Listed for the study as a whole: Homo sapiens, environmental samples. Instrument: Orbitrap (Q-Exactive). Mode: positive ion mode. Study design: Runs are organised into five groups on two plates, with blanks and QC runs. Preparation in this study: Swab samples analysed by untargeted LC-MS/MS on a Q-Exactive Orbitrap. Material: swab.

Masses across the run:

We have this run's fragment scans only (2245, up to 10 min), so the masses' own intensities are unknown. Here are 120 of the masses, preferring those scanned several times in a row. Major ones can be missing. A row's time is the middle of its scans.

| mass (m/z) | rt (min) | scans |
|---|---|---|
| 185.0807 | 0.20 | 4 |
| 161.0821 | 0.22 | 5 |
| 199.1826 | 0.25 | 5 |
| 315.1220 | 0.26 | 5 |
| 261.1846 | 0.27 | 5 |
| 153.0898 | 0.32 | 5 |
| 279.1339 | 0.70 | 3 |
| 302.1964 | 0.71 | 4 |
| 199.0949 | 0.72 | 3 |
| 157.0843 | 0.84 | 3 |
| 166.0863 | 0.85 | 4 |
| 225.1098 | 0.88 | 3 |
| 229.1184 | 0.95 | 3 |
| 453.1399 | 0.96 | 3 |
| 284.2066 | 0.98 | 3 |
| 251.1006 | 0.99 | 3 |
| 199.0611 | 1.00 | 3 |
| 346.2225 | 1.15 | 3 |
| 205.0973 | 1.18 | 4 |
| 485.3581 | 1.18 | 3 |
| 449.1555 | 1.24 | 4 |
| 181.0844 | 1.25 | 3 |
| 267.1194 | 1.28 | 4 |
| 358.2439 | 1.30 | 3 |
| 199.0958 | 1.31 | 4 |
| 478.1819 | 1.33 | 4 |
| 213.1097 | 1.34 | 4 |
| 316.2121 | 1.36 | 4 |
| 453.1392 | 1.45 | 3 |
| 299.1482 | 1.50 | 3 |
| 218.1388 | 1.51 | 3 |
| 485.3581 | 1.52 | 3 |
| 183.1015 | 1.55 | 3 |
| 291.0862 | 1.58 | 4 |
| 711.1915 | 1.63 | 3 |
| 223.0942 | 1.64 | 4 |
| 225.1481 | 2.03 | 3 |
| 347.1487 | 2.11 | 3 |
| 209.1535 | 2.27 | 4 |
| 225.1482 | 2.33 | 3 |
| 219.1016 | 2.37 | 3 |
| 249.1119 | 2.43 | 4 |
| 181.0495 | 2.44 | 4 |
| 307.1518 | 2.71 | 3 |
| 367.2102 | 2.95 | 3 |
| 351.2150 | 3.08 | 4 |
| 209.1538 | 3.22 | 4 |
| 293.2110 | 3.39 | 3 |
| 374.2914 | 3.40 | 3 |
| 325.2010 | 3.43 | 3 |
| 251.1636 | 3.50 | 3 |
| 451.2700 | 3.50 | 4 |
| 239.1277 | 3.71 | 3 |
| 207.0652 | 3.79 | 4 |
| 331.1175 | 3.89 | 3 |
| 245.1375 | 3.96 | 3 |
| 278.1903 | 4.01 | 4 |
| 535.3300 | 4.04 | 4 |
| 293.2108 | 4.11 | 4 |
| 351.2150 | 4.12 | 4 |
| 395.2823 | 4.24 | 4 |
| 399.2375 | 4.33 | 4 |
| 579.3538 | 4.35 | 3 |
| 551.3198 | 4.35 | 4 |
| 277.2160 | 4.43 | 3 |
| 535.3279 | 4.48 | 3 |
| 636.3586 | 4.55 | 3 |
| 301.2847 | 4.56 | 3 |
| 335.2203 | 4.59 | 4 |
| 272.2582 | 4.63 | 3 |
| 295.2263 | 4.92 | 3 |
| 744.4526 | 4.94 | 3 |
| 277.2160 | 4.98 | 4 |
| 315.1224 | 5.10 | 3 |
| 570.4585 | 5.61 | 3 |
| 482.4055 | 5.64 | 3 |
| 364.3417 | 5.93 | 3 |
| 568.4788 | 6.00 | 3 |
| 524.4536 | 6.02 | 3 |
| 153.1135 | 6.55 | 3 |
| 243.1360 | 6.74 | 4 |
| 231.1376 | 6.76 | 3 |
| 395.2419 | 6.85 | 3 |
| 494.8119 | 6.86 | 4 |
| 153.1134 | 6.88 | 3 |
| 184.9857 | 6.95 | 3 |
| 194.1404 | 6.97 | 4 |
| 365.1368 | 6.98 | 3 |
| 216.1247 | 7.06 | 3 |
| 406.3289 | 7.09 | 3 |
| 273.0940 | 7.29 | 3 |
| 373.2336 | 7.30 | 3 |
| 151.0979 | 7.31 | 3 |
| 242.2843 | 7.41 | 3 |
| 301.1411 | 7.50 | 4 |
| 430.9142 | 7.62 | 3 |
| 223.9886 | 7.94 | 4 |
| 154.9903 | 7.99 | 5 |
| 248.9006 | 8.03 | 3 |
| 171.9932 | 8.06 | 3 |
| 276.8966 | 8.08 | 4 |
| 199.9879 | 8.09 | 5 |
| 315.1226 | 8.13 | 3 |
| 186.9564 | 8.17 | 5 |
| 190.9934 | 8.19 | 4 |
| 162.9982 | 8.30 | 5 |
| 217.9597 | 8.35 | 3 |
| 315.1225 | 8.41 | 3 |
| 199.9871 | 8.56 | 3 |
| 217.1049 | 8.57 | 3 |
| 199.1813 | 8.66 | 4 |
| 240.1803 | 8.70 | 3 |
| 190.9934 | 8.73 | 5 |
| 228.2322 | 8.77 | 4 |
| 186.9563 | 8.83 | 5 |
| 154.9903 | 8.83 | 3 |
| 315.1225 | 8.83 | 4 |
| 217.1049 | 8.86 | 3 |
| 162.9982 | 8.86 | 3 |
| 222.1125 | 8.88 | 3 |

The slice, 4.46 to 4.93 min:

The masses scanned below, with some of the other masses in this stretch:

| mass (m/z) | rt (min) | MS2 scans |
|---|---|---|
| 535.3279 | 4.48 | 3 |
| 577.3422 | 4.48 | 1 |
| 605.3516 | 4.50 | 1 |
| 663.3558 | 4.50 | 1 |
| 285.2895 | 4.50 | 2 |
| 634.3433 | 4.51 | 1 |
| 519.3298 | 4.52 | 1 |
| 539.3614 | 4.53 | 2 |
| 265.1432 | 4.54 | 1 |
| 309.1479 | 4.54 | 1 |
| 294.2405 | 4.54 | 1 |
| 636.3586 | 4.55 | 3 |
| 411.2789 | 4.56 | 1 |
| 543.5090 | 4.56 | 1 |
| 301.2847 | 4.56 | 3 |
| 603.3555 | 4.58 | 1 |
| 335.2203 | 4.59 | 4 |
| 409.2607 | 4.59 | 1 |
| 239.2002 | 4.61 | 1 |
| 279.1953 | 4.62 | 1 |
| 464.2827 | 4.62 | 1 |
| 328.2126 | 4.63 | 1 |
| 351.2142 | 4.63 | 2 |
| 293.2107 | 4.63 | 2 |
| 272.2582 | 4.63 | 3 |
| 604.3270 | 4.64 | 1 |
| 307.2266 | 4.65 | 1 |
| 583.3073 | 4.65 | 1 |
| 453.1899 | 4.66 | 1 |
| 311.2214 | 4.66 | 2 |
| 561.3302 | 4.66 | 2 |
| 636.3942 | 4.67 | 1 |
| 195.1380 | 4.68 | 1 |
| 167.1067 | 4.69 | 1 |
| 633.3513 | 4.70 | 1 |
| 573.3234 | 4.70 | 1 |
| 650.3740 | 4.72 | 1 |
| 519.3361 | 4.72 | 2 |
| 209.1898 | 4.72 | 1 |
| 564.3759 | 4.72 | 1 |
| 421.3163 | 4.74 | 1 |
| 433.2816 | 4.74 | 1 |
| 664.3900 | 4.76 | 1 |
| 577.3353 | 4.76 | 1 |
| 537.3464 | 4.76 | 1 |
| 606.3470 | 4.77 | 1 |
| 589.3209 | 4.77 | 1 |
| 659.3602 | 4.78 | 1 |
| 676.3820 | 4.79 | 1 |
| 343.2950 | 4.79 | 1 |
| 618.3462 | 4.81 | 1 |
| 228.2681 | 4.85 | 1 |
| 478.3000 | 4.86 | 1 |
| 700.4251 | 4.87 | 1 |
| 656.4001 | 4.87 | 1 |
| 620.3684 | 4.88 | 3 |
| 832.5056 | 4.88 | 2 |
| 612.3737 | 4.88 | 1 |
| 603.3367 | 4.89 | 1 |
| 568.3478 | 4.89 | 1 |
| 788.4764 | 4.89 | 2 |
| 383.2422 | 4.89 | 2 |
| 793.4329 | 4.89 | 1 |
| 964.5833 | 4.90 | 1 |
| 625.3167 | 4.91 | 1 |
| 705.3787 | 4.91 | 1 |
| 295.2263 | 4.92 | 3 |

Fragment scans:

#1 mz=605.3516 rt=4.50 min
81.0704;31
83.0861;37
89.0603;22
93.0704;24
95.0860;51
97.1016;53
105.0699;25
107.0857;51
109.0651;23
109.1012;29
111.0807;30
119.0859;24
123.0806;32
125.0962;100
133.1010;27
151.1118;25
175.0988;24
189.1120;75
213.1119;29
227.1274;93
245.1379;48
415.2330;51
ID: C30H53O12+; most likely C30H52O12 as [M+H]+. No structure assigned. (p = 0.80).
Annotated peaks:
- 81.0704 = C6H9+
- 83.0861 = C6H11+
- 89.0603 = C4H9O2+
- 93.0704 = C7H9+
- 95.0860 = C7H11+
- 97.1016 = C7H13+
- 105.0699 = C8H9+
- 107.0857 = C8H11+
- 109.0651 = C7H9O+
- 109.1012 = C8H13+
- 111.0807 = C7H11O+
- 119.0859 = C9H11+
- 133.1010 = C10H13+
- 151.1118 = C10H15O+
- 189.1120 = C9H17O4+
- 213.1119 = C11H17O4+
- 227.1274 = C12H19O4+
- 245.1379 = C12H21O5+
- 415.2330 = C21H35O8+

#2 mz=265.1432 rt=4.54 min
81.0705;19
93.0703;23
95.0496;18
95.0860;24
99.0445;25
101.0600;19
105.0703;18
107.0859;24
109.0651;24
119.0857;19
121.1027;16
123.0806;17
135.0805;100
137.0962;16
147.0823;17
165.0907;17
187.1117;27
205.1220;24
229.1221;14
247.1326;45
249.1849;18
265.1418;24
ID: The ion is C15H21O4+. (p = 1.00).
Annotated peaks:
- 81.0705 = C6H9+
- 93.0703 = C7H9+
- 95.0496 = C6H7O+
- 95.0860 = C7H11+
- 99.0445 = C5H7O2+
- 101.0600 = C5H9O2+
- 105.0703 = C8H9+
- 107.0859 = C8H11+
- 109.0651 = C7H9O+
- 119.0857 = C9H11+
- 135.0805 = C9H11O+
- 137.0962 = C9H13O+
- 165.0907 = C10H13O2+
- 187.1117 = C13H15O+
- 205.1220 = C13H17O2+
- 229.1221 = C15H17O2+
- 247.1326 = C15H19O3+
- 265.1418 = C15H21O4+ precursor

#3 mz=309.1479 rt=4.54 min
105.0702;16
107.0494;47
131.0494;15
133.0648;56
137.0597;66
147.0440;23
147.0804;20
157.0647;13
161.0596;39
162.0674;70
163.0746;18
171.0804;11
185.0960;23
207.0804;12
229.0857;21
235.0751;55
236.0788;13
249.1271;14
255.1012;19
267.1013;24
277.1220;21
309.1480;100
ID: The ion is C20H21O3+. (p = 0.98).
Annotated peaks:
- 105.0702 = C8H9+
- 107.0494 = C7H7O+
- 131.0494 = C9H7O+
- 133.0648 = C9H9O+
- 137.0597 = C8H9O2+
- 147.0440 = C9H7O2+
- 147.0804 = C10H11O+
- 157.0647 = C11H9O+
- 161.0596 = C10H9O2+
- 162.0674 = C10H10O2+•
- 163.0746 = C10H11O2+
- 171.0804 = C12H11O+
- 185.0960 = C13H13O+
- 207.0804 = C15H11O+
- 229.0857 = C14H13O3+
- 235.0751 = C16H11O2+
- 249.1271 = C18H17O+
- 255.1012 = C16H15O3+
- 267.1013 = C17H15O3+
- 277.1220 = C19H17O2+
- 309.1480 = C20H21O3+ precursor

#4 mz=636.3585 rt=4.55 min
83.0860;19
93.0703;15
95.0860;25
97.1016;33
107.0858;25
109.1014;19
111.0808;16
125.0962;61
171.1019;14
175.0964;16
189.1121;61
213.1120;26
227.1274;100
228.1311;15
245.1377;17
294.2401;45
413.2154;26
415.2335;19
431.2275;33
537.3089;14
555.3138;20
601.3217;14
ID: C30H54NO13+; most likely C30H50O13 as [M+NH4]+. No structure assigned. (p = 0.96).
Annotated peaks:
- 83.0860 = C6H11+
- 93.0703 = C7H9+
- 95.0860 = C7H11+
- 97.1016 = C7H13+
- 107.0858 = C8H11+
- 109.1014 = C8H13+
- 111.0808 = C7H11O+
- 171.1019 = C9H15O3+
- 175.0964 = C8H15O4+
- 189.1121 = C9H17O4+
- 213.1120 = C11H17O4+
- 227.1274 = C12H19O4+
- 245.1377 = C12H21O5+
- 415.2335 = C21H35O8+
- 431.2275 = C21H35O9+
- 601.3217 = C30H49O12+

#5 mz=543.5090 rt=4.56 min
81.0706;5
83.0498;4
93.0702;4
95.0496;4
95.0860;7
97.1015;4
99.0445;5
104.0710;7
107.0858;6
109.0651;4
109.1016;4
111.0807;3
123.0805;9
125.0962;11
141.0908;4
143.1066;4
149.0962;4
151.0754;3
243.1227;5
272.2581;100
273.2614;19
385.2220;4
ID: The ion at 272.2581 would be the monomer if this is a proton-bound dimer. Candidate ion formulas, none certain: C32H67N2O4+ 0.71. Assuming C32H67N2O4+: assigned ions: 272.2581 C16H34NO2+, 109.1016 C8H13+, 107.0858 C8H11+, 104.0710 C4H10NO2+, 99.0445 C5H7O2+, 95.0860 C7H11+, 93.0702 C7H9+, 81.0706 C6H9+. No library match.

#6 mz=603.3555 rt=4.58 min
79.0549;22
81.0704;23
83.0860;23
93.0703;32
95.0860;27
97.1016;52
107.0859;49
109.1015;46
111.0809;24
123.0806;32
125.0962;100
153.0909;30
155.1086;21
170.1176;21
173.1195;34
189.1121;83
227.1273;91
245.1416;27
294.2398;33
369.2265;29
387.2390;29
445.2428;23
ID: Small ions: 170.1176 C9H16NO2+, 111.0809 C7H11O+, 109.1015 C8H13+, 107.0859 C8H11+, 97.1016 C7H13+, 95.0860 C7H11+, 93.0703 C7H9+, 83.0860 C6H11+, 81.0704 C6H9+, 79.0549 C6H7+. No confident formula. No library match.

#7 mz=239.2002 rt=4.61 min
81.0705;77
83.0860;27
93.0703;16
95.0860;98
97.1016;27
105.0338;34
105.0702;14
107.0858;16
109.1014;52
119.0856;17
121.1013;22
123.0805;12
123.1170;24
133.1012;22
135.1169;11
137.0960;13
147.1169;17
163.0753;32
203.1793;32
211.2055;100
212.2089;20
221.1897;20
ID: The ion is C15H27O2+. (p = 1.00).
Annotated peaks:
- 81.0705 = C6H9+
- 83.0860 = C6H11+
- 93.0703 = C7H9+
- 95.0860 = C7H11+
- 97.1016 = C7H13+
- 105.0702 = C8H9+
- 107.0858 = C8H11+
- 109.1014 = C8H13+
- 119.0856 = C9H11+
- 121.1013 = C9H13+
- 123.1170 = C9H15+
- 135.1169 = C10H15+
- 137.0960 = C9H13O+
- 203.1793 = C15H23+
- 211.2055 = C14H27O+
- 221.1897 = C15H25O+

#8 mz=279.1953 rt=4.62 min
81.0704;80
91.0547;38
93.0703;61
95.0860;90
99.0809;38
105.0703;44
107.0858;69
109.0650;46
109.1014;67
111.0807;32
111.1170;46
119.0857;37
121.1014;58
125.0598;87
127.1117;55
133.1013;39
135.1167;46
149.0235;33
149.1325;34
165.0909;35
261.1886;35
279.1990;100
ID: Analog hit: b-Caryophyllene oxide | C=C1CCC2OC2(C)CCC2C1CC2(C)C | [M+H]+ | delta +58.0055 | +C2H2O2. So [M+H]+ of C17H26O3. The scaffold is a hypothesis.
Annotated peaks:
- 81.0704 = C6H9+
- 91.0547 = C7H7+
- 93.0703 = C7H9+
- 95.0860 = C7H11+
- 105.0703 = C8H9+
- 107.0858 = C8H11+
- 109.0650 = C7H9O+
- 109.1014 = C8H13+
- 111.0807 = C7H11O+
- 119.0857 = C9H11+
- 121.1014 = C9H13+
- 125.0598 = C7H9O2+
- 133.1013 = C10H13+
- 135.1167 = C10H15+
- 149.1325 = C11H17+
- 165.0909 = C10H13O2+
- 279.1990 = C17H27O3+ precursor

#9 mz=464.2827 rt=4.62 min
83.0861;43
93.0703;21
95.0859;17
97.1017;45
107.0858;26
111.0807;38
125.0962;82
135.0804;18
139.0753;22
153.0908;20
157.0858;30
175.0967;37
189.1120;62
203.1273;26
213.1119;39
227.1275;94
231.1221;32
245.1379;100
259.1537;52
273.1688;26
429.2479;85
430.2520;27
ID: Tentative composition C22H42NO9+.
Annotated peaks:
- 83.0861 = C6H11+
- 93.0703 = C7H9+
- 95.0859 = C7H11+
- 97.1017 = C7H13+
- 107.0858 = C8H11+
- 111.0807 = C7H11O+
- 135.0804 = C9H11O+
- 139.0753 = C8H11O2+
- 153.0908 = C9H13O2+
- 157.0858 = C8H13O3+
- 175.0967 = C8H15O4+
- 189.1120 = C9H17O4+
- 203.1273 = C10H19O4+
- 213.1119 = C11H17O4+
- 227.1275 = C12H19O4+
- 231.1221 = C11H19O5+
- 245.1379 = C12H21O5+
- 259.1537 = C13H23O5+
- 429.2479 = C22H37O8+

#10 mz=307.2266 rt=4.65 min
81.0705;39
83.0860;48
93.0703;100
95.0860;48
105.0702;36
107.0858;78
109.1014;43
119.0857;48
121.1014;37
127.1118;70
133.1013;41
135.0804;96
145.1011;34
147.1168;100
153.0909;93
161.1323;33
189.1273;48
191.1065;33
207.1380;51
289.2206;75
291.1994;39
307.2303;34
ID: C19H31O3+; most likely C19H30O3 as [M+H]+. No structure assigned. (p = 0.80).
Annotated peaks:
- 81.0705 = C6H9+
- 83.0860 = C6H11+
- 93.0703 = C7H9+
- 95.0860 = C7H11+
- 105.0702 = C8H9+
- 107.0858 = C8H11+
- 109.1014 = C8H13+
- 119.0857 = C9H11+
- 121.1014 = C9H13+
- 127.1118 = C8H15O+
- 133.1013 = C10H13+
- 135.0804 = C9H11O+
- 145.1011 = C11H13+
- 147.1168 = C11H15+
- 153.0909 = C9H13O2+
- 161.1323 = C12H17+
- 189.1273 = C13H17O+
- 191.1065 = C12H15O2+
- 207.1380 = C13H19O2+
- 307.2303 = C19H31O3+ precursor

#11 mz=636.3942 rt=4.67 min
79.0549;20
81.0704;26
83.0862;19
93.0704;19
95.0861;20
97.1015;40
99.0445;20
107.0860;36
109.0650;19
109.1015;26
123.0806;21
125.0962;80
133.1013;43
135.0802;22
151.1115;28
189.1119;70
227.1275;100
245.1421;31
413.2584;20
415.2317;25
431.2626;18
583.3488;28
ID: The ion is C31H58NO12+. (p = 0.90).
Annotated peaks:
- 79.0549 = C6H7+
- 81.0704 = C6H9+
- 83.0862 = C6H11+
- 93.0704 = C7H9+
- 95.0861 = C7H11+
- 97.1015 = C7H13+
- 99.0445 = C5H7O2+
- 107.0860 = C8H11+
- 109.0650 = C7H9O+
- 109.1015 = C8H13+
- 133.1013 = C10H13+
- 135.0802 = C9H11O+
- 151.1115 = C10H15O+
- 189.1119 = C9H17O4+
- 227.1275 = C12H19O4+
- 245.1421 = C15H19NO2+•
- 415.2317 = C21H35O8+
- 583.3488 = C31H51O10+

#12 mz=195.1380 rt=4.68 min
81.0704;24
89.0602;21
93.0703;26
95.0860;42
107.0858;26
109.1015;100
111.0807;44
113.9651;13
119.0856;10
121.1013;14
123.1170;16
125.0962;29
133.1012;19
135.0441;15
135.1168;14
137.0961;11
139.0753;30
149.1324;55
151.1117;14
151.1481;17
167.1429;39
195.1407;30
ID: C12H19O2+; most likely C12H18O2 as [M+H]+. No structure assigned. (p = 0.88).
Annotated peaks:
- 81.0704 = C6H9+
- 93.0703 = C7H9+
- 95.0860 = C7H11+
- 107.0858 = C8H11+
- 109.1015 = C8H13+
- 111.0807 = C7H11O+
- 119.0856 = C9H11+
- 121.1013 = C9H13+
- 123.1170 = C9H15+
- 133.1012 = C10H13+
- 135.1168 = C10H15+
- 137.0961 = C9H13O+
- 139.0753 = C8H11O2+
- 149.1324 = C11H17+
- 151.1117 = C10H15O+
- 151.1481 = C11H19+
- 167.1429 = C11H19O+

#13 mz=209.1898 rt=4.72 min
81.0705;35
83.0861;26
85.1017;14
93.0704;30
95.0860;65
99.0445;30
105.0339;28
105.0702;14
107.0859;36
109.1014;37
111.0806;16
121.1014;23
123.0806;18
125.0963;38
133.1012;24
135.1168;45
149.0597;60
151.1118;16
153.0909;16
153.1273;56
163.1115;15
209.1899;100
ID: The ion is C14H25O+. (p = 1.00).
Annotated peaks:
- 81.0705 = C6H9+
- 83.0861 = C6H11+
- 85.1017 = C6H13+
- 93.0704 = C7H9+
- 95.0860 = C7H11+
- 105.0702 = C8H9+
- 107.0859 = C8H11+
- 109.1014 = C8H13+
- 111.0806 = C7H11O+
- 121.1014 = C9H13+
- 135.1168 = C10H15+
- 151.1118 = C10H15O+
- 153.1273 = C10H17O+
- 209.1899 = C14H25O+ precursor

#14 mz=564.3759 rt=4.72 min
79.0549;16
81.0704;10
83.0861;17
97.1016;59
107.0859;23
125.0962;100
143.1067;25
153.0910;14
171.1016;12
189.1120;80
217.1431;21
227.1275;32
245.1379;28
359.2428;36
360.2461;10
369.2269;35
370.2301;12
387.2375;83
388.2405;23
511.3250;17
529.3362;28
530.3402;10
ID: C28H54NO10+; most likely C28H50O10 as [M+NH4]+. No structure assigned. (p = 0.96).
Annotated peaks:
- 79.0549 = C6H7+
- 81.0704 = C6H9+
- 83.0861 = C6H11+
- 97.1016 = C7H13+
- 107.0859 = C8H11+
- 143.1067 = C8H15O2+
- 153.0910 = C9H13O2+
- 171.1016 = C9H15O3+
- 189.1120 = C9H17O4+
- 217.1431 = C11H21O4+
- 227.1275 = C12H19O4+
- 245.1379 = C12H21O5+
- 359.2428 = C19H35O6+
- 387.2375 = C20H35O7+
- 529.3362 = C28H49O9+

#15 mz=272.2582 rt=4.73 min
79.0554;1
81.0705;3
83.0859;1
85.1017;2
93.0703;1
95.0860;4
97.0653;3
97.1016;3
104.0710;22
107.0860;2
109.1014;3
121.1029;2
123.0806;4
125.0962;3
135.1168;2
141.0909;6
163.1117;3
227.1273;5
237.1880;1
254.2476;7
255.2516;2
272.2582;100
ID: The ion is C16H34NO2+. (p = 1.00).
Annotated peaks:
- 81.0705 = C6H9+
- 83.0859 = C6H11+
- 85.1017 = C6H13+
- 93.0703 = C7H9+
- 95.0860 = C7H11+
- 97.0653 = C6H9O+
- 97.1016 = C7H13+
- 104.0710 = C4H10NO2+
- 107.0860 = C8H11+
- 109.1014 = C8H13+
- 135.1168 = C10H15+
- 141.0909 = C8H13O2+
- 254.2476 = C16H32NO+
- 272.2582 = C16H34NO2+ precursor

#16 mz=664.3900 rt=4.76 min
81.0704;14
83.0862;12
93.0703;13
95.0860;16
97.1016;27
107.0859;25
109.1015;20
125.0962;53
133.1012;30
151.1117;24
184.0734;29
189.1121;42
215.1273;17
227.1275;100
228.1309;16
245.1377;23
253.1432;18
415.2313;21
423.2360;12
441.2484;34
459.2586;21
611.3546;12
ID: C32H58NO13+; most likely C32H54O13 as [M+NH4]+. No structure assigned. (p = 0.97).
Annotated peaks:
- 81.0704 = C6H9+
- 83.0862 = C6H11+
- 93.0703 = C7H9+
- 95.0860 = C7H11+
- 97.1016 = C7H13+
- 107.0859 = C8H11+
- 109.1015 = C8H13+
- 133.1012 = C10H13+
- 151.1117 = C10H15O+
- 189.1121 = C9H17O4+
- 215.1273 = C11H19O4+
- 227.1275 = C12H19O4+
- 245.1377 = C12H21O5+
- 253.1432 = C14H21O4+
- 441.2484 = C23H37O8+
- 459.2586 = C23H39O9+

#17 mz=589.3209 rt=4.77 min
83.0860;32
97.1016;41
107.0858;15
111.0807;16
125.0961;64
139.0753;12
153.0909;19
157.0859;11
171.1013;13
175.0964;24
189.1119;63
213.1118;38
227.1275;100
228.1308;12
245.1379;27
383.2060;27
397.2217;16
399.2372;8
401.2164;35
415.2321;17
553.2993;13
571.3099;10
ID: The ion is C29H49O12+. (p = 1.00). Class: Glycerolipids.
Annotated peaks:
- 83.0860 = C6H11+
- 97.1016 = C7H13+
- 107.0858 = C8H11+
- 111.0807 = C7H11O+
- 139.0753 = C8H11O2+
- 153.0909 = C9H13O2+
- 157.0859 = C8H13O3+
- 171.1013 = C9H15O3+
- 175.0964 = C8H15O4+
- 189.1119 = C9H17O4+
- 213.1118 = C11H17O4+
- 227.1275 = C12H19O4+
- 245.1379 = C12H21O5+
- 383.2060 = C20H31O7+
- 397.2217 = C21H33O7+
- 399.2372 = C21H35O7+
- 401.2164 = C20H33O8+
- 415.2321 = C21H35O8+
- 553.2993 = C29H45O10+
- 571.3099 = C29H47O11+

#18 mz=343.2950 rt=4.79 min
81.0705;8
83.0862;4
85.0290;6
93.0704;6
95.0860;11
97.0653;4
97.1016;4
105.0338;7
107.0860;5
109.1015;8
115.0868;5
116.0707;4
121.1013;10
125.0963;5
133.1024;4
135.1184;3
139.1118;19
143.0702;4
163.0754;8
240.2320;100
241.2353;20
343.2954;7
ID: The ion is C19H39N2O3+. (p = 1.00).
Annotated peaks:
- 81.0705 = C6H9+
- 83.0862 = C6H11+
- 85.0290 = C4H5O2+
- 93.0704 = C7H9+
- 95.0860 = C7H11+
- 97.1016 = C7H13+
- 105.0338 = C7H5O+
- 107.0860 = C8H11+
- 109.1015 = C8H13+
- 115.0868 = C5H11N2O+
- 116.0707 = C5H10NO2+
- 121.1013 = C9H13+
- 139.1118 = C9H15O+
- 143.0702 = C7H11O3+
- 163.0754 = C10H11O2+
- 240.2320 = C15H30NO+
- 343.2954 = C19H39N2O3+ precursor

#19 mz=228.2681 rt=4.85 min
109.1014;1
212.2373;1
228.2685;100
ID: The ion is C15H34N+. (p = 0.99). Class: Organonitrogen compounds.
Annotated peaks:
- 212.2373 = C14H30N+
- 228.2685 = C15H34N+ precursor

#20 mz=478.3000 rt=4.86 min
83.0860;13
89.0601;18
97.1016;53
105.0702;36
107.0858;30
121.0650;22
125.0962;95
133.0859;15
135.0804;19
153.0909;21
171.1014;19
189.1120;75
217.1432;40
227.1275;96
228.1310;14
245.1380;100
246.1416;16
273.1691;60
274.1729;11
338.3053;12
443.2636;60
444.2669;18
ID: C23H44NO9+; most likely C23H40O9 as [M+NH4]+. No structure assigned. (p = 0.96). Class: Glycerolipids.
Annotated peaks:
- 83.0860 = C6H11+
- 89.0601 = C4H9O2+
- 97.1016 = C7H13+
- 105.0702 = C8H9+
- 107.0858 = C8H11+
- 121.0650 = C8H9O+
- 133.0859 = C6H13O3+
- 135.0804 = C9H11O+
- 153.0909 = C9H13O2+
- 171.1014 = C9H15O3+
- 189.1120 = C9H17O4+
- 217.1432 = C11H21O4+
- 227.1275 = C12H19O4+
- 245.1380 = C12H21O5+
- 273.1691 = C14H25O5+
- 338.3053 = C21H40NO2+
- 443.2636 = C23H39O8+
Possible structures for C23H40O9 [M+NH4]+ (probability):
- CCOC(=O)CCCCCCCC(=O)OCC(O)COC(=O)CCCCCCCC(=O)O (in silico), p=0.08
- CCOC(=O)CCCCCCCC(=O)OCC(CO)OC(=O)CCCCCCCC(=O)O (in silico), p=0.06
- CCOC(=O)CCCCCCCC(=O)OC(CO)COC(=O)CCCCCCCC(=O)O (in silico), p=0.03
- none of these, p=0.83

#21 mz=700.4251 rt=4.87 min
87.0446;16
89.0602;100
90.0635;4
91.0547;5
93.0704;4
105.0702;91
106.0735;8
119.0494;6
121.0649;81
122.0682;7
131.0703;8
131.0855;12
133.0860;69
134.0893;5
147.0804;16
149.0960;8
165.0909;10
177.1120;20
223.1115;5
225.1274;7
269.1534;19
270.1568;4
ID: C36H62NO12+; most likely C36H58O12 as [M+NH4]+. No structure assigned. (p = 0.96).
Annotated peaks:
- 87.0446 = C4H7O2+
- 89.0602 = C4H9O2+
- 91.0547 = C7H7+
- 93.0704 = C7H9+
- 105.0702 = C8H9+
- 119.0494 = C8H7O+
- 121.0649 = C8H9O+
- 131.0703 = C6H11O3+
- 131.0855 = C10H11+
- 133.0860 = C6H13O3+
- 147.0804 = C10H11O+
- 149.0960 = C10H13O+
- 165.0909 = C10H13O2+
- 177.1120 = C8H17O4+
- 223.1115 = C16H15O+
- 225.1274 = C16H17O+
- 269.1534 = C18H21O2+

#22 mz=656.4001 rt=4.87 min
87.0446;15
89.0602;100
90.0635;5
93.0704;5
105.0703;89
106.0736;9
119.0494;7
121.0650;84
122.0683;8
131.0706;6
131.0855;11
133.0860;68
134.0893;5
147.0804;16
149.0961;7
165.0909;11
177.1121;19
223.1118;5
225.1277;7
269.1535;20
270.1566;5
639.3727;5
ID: C34H58NO11+; most likely C34H54O11 as [M+NH4]+. No structure assigned. (p = 0.97).
Annotated peaks:
- 87.0446 = C4H7O2+
- 89.0602 = C4H9O2+
- 93.0704 = C7H9+
- 105.0703 = C8H9+
- 119.0494 = C8H7O+
- 121.0650 = C8H9O+
- 131.0706 = C6H11O3+
- 131.0855 = C10H11+
- 133.0860 = C6H13O3+
- 147.0804 = C10H11O+
- 149.0961 = C10H13O+
- 165.0909 = C10H13O2+
- 177.1121 = C8H17O4+
- 223.1118 = C16H15O+
- 225.1277 = C16H17O+
- 269.1535 = C18H21O2+
- 639.3727 = C34H55O11+
Possible structures for C34H54O11 [M+NH4]+ (probability):
- CC(c1ccccc1)c1ccc(OCCOCCOCCOCCOCCOCCOCCOCCOCCOCCO)cc1 (in silico), p=0.08
- CC(c1ccccc1)c1ccccc1OCCOCCOCCOCCOCCOCCOCCOCCOCCOCCO (in silico), p=0.03
- none of these, p=0.89

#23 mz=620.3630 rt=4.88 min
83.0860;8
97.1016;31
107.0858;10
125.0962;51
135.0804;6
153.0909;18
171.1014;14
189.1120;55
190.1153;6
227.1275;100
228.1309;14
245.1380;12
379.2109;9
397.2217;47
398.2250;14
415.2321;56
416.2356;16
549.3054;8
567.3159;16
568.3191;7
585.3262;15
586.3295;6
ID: Tentative composition C30H54NO12+.
Annotated peaks:
- 83.0860 = C6H11+
- 97.1016 = C7H13+
- 107.0858 = C8H11+
- 135.0804 = C9H11O+
- 153.0909 = C9H13O2+
- 171.1014 = C9H15O3+
- 189.1120 = C9H17O4+
- 227.1275 = C12H19O4+
- 245.1380 = C12H21O5+
- 397.2217 = C21H33O7+
- 415.2321 = C21H35O8+
- 549.3054 = C30H45O9+
- 567.3159 = C30H47O10+
- 585.3262 = C30H49O11+

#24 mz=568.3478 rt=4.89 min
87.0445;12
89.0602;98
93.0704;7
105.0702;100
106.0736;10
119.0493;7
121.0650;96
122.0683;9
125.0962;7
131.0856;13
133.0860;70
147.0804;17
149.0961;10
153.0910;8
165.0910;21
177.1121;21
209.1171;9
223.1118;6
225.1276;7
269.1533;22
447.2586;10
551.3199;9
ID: The ion is C30H50NO9+. (p = 0.92).
Annotated peaks:
- 87.0445 = C4H7O2+
- 89.0602 = C4H9O2+
- 93.0704 = C7H9+
- 105.0702 = C8H9+
- 119.0493 = C8H7O+
- 121.0650 = C8H9O+
- 131.0856 = C10H11+
- 133.0860 = C6H13O3+
- 147.0804 = C10H11O+
- 149.0961 = C10H13O+
- 153.0910 = C9H13O2+
- 165.0910 = C10H13O2+
- 177.1121 = C8H17O4+
- 209.1171 = C12H17O3+
- 223.1118 = C16H15O+
- 225.1276 = C16H17O+
- 269.1533 = C18H21O2+
- 447.2586 = C22H39O9+

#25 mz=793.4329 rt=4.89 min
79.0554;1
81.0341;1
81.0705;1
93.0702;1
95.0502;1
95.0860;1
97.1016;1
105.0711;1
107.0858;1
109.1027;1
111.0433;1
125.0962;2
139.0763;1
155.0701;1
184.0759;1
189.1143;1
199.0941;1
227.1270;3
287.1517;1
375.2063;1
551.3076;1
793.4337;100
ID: Tentative composition C40H66NaO14+. This ion alone may not settle the call.

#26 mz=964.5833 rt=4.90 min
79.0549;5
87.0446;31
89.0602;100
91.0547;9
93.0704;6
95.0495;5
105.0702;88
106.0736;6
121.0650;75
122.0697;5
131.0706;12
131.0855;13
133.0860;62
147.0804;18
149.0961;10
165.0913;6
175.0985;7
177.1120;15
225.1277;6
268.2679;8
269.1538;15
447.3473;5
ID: Tentative composition C48H86NO18+. (p = 0.68).
Annotated peaks:
- 79.0549 = C6H7+
- 87.0446 = C4H7O2+
- 89.0602 = C4H9O2+
- 91.0547 = C7H7+
- 93.0704 = C7H9+
- 95.0495 = C6H7O+
- 105.0702 = C8H9+
- 121.0650 = C8H9O+
- 131.0706 = C6H11O3+
- 131.0855 = C10H11+
- 133.0860 = C6H13O3+
- 147.0804 = C10H11O+
- 149.0961 = C10H13O+
- 165.0913 = C10H13O2+
- 177.1120 = C8H17O4+
- 225.1277 = C16H17O+
- 269.1538 = C18H21O2+
- 447.3473 = C28H47O4+

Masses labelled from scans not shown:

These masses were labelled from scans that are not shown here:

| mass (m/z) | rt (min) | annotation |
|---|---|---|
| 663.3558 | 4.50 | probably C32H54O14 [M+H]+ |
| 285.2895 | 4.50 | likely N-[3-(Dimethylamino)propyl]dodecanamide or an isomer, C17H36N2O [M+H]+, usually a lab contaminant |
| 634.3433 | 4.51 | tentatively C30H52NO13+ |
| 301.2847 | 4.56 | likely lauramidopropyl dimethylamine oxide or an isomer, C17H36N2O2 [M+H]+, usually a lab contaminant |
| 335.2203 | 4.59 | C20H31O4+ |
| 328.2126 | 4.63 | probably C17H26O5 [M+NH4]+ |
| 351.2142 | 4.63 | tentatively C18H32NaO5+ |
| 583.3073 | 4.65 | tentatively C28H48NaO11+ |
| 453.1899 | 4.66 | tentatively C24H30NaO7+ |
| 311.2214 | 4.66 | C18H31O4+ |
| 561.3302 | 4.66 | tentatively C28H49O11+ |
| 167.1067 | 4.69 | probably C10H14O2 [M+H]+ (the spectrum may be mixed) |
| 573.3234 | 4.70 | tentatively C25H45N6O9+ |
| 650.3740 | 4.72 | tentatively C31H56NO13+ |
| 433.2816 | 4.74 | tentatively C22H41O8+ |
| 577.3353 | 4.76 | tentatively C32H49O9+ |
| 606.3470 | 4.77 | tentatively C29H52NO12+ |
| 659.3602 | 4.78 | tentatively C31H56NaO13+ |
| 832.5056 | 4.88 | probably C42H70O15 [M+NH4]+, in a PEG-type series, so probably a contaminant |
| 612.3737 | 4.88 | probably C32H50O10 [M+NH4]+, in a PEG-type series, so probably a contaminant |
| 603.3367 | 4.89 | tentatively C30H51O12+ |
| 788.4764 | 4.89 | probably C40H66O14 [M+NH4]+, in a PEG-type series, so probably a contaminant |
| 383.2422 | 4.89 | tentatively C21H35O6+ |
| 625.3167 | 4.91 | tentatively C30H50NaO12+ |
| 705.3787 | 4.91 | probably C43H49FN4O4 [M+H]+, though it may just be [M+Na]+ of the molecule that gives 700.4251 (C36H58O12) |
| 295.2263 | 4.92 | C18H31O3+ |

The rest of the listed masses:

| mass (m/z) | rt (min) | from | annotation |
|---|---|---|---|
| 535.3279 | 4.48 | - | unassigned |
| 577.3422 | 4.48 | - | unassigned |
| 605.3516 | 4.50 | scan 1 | probably C30H52O12 [M+H]+ |
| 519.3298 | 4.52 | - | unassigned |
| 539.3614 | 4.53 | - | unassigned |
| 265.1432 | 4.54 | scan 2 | C15H21O4+ |
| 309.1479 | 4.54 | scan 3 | C20H21O3+ |
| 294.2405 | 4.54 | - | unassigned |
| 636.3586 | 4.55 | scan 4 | probably C30H50O13 [M+NH4]+ |
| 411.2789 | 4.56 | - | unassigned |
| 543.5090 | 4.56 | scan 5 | unassigned |
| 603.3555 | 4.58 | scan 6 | unassigned |
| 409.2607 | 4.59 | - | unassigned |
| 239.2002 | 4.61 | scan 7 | C15H27O2+ |
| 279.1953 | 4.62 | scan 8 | probably C17H26O3 [M+H]+ |
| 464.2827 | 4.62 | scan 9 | tentatively C22H42NO9+ |
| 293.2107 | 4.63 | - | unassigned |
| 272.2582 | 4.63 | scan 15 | C16H34NO2+ |
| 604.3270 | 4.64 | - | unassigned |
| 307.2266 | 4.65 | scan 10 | probably C19H30O3 [M+H]+ |
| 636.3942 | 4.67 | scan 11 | C31H58NO12+ |
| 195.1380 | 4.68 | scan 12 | probably C12H18O2 [M+H]+ |
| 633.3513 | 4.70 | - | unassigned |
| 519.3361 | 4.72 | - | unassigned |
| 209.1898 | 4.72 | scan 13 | C14H25O+ |
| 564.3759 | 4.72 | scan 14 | probably C28H50O10 [M+NH4]+ |
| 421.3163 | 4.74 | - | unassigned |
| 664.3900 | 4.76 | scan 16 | probably C32H54O13 [M+NH4]+ |
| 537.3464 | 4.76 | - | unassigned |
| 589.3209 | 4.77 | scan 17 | C29H49O12+ |
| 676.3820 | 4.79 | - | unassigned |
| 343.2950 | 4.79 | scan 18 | C19H39N2O3+ |
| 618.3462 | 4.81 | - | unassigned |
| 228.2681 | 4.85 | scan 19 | C15H34N+ |
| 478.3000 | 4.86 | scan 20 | probably C23H40O9 [M+NH4]+ |
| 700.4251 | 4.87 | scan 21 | probably C36H58O12 [M+NH4]+, in a PEG-type series, so probably a contaminant |
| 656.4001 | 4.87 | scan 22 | probably C34H54O11 [M+NH4]+, in a PEG-type series, so probably a contaminant |
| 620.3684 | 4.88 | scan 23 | tentatively C30H54NO12+ |
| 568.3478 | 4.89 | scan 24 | C30H50NO9+, in a PEG-type series, so probably a contaminant |
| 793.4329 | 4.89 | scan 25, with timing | probably [M+Na]+ of the molecule that gives 788.4764 (C40H66O14), in a PEG-type series, so probably a contaminant |
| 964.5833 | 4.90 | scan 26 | tentatively C48H86NO18+, in a PEG-type series, so probably a contaminant |

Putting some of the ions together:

- At 4.89 min, 2 masses probably come from one molecule, C40H66O14, in a PEG-type series, so probably a contaminant: 788.4764 [M+NH4]+ and 793.4329 [M+Na]+.